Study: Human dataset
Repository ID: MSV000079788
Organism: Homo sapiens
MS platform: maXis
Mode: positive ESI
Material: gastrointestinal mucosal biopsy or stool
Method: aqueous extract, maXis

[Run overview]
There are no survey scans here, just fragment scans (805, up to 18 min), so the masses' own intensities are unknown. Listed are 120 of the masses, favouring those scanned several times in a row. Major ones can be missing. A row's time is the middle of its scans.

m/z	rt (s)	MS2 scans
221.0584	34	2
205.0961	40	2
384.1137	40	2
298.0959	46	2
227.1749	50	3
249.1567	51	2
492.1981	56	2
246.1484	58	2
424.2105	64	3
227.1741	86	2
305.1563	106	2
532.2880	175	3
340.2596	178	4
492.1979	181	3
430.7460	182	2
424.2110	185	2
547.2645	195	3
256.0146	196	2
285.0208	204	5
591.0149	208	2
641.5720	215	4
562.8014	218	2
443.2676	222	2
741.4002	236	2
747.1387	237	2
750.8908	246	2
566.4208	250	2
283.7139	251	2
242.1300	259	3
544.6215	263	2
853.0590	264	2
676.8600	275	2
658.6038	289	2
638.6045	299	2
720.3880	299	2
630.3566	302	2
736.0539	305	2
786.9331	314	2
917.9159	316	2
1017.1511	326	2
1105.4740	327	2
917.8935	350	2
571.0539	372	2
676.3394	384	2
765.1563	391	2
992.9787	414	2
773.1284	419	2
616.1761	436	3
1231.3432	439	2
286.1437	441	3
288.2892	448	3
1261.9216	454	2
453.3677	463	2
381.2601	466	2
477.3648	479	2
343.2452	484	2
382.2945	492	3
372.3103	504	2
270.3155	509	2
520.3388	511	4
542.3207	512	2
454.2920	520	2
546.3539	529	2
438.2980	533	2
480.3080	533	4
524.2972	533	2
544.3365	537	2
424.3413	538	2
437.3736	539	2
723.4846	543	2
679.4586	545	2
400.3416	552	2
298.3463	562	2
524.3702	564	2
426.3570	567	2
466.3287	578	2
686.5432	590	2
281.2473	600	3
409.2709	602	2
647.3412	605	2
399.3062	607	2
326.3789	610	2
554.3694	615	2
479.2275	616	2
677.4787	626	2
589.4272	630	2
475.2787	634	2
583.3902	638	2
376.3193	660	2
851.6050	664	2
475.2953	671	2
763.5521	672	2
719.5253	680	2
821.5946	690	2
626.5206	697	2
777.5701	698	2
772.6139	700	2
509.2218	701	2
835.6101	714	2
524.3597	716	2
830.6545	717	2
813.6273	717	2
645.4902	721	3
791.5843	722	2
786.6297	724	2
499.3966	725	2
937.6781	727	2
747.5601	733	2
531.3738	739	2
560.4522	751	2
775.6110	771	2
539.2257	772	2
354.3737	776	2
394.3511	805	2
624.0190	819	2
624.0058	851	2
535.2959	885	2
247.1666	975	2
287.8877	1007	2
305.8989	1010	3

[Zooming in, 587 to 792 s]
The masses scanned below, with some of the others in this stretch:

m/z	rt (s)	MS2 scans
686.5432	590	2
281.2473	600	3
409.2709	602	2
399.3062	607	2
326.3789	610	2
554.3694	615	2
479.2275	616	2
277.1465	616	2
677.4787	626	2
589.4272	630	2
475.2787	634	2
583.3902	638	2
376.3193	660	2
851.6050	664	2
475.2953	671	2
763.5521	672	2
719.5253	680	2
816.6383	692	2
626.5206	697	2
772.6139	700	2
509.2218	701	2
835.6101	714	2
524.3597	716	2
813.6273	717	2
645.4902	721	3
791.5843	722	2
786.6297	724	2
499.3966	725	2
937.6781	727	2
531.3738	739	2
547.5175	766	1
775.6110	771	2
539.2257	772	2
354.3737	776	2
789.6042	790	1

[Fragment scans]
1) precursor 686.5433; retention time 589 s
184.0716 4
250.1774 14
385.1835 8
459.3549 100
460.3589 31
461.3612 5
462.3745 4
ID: Formula candidates: C39H77NO6P+ 0.24. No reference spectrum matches.

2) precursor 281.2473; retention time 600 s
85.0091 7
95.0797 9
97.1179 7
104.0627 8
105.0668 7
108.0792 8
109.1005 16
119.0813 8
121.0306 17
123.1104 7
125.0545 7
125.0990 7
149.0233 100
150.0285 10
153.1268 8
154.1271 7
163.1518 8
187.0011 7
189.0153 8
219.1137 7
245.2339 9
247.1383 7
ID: Ion formula probably C18H33O2+. Some main peaks are unassigned, so the spectrum may be mixed.

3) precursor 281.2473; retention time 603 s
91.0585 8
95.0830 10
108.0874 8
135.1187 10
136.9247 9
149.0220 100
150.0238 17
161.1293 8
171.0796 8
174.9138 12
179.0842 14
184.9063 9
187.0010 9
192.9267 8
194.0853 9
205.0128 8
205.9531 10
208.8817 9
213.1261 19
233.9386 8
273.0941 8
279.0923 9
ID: Ion formula probably C18H33O2+. Some main peaks are unassigned, so the spectrum may be mixed.

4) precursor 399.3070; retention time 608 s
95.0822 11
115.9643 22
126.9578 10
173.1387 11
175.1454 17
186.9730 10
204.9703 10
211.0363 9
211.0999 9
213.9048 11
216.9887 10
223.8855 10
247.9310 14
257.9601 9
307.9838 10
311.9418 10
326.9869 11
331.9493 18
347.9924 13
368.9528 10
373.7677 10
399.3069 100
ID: Ion formula probably C21H44NaO5+. Another ion of the same compound would help confirm this.

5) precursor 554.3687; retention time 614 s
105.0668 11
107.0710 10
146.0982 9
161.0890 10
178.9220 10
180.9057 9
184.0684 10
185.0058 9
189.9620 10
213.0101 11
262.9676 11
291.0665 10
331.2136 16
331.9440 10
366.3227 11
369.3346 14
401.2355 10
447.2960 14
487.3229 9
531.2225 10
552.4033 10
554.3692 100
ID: Ion formula probably C30H52NO8+. The call may need more than this one scan.

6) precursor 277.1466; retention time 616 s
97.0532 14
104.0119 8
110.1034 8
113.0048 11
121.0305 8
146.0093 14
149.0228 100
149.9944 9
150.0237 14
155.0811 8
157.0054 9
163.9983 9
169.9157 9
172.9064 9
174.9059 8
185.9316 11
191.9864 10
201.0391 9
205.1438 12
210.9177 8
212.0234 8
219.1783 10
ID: No formula scored well. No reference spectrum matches.

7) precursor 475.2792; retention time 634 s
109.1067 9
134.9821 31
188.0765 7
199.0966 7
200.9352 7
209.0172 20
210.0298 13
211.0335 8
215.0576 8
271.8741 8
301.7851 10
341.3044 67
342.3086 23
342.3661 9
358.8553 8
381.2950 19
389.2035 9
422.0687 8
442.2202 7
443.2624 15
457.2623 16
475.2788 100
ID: [M+Na]+ of C22H45O7P; a weak lead is CCCCCCCCCCCCCCCCCC(=O)OCC(O)COP(=O)(O)OC or something close to it. (p = 0.67) Likely class: Glycerophospholipids.

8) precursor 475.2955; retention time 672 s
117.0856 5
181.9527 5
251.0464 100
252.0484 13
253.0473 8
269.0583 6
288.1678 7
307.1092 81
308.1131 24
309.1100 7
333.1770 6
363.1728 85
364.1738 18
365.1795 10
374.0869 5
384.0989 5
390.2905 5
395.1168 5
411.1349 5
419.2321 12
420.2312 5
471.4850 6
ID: Mass differences fit C4H8 to 419.2321. Ion C28H44O4P+, likely [M+H]+ of C28H43O4P; structure open. (p = 0.85). Likely class: Organic phosphoric acids and derivatives.
Structure candidates for C28H43O4P [M+H]+, most likely first: 0.39 bis(2,4-ditert-butylphenyl) hydrogen phosphate, CC(C)(C)c1ccc(OP(=O)(O)Oc2ccc(C(C)(C)C)cc2C(C)(C)C)c(C(C)(C)C)c1; 0.61 other

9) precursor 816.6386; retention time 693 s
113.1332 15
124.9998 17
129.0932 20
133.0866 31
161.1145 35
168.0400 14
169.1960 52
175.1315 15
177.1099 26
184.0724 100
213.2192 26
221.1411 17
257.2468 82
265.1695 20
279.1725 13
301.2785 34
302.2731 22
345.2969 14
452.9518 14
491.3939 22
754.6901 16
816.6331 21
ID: Tentatively the lipid PC 38:1 (C46H90NO8P, [M+H]+). A better scan would help confirm this. (p = 0.67)

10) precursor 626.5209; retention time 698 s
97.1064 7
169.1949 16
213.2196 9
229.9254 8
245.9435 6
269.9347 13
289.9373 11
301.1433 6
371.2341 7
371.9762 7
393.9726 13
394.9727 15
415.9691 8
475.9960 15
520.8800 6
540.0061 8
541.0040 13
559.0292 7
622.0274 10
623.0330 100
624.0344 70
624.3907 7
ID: Low-mass fragments fit 169.1949 C12H25+. No formula scored well. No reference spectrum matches.

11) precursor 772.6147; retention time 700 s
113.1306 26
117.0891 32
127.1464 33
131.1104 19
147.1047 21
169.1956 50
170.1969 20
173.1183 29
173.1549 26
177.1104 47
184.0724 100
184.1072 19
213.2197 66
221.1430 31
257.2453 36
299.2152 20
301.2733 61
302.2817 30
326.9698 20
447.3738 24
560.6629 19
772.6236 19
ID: Low-mass fragments fit 169.1956 C12H25+, 127.1464 C9H19+, 113.1306 C8H17+. No formula scored well. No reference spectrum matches.

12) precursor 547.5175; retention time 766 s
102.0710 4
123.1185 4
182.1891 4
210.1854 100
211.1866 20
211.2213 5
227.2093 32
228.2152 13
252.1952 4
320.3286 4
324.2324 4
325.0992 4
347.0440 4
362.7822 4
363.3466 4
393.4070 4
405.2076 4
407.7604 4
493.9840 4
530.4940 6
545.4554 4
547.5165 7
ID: Formula candidates: C35H67N2O2+ 0.81. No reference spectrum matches.

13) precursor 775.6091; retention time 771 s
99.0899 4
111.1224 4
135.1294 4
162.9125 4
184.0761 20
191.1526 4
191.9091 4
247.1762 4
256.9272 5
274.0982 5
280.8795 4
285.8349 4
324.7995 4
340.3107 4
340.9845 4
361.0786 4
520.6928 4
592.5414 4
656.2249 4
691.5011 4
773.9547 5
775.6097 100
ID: Low-mass fragments fit 99.0899 C5H11N2+. No formula scored well. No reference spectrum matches.

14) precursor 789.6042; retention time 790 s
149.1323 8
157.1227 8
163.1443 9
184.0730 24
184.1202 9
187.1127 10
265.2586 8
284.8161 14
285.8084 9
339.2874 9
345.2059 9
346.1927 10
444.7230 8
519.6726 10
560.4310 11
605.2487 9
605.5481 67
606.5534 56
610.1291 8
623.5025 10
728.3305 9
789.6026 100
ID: Low-mass fragments fit 157.1227 C9H17O2+, 149.1323 C11H17+. No formula scored well. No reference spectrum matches.

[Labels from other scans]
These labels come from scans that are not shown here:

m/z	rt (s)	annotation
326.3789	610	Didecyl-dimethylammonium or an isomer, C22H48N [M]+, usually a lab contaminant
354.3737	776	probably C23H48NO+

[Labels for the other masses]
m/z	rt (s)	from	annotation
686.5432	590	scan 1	no label
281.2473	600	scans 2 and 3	tentatively C18H33O2+ (the spectrum may be mixed)
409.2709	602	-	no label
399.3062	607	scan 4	tentatively C21H44NaO5+
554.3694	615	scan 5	tentatively C30H52NO8+
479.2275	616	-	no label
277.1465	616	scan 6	no label
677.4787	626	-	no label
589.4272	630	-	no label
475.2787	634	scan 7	tentatively CCCCCCCCCCCCCCCCCC(=O)OCC(O)COP(=O)(O)OC or an isomer, C22H45O7P [M+Na]+
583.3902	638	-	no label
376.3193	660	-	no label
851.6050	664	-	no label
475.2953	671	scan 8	probably C28H43O4P [M+H]+
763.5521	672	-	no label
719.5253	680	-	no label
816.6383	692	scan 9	tentatively PC 38:1, C46H90NO8P [M+H]+
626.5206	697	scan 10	no label
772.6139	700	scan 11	no label
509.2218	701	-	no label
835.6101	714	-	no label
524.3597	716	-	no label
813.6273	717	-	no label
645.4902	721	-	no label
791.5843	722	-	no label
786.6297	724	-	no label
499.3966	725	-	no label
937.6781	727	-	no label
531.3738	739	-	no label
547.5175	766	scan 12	no label
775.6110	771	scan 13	no label
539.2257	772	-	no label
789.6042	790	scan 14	no label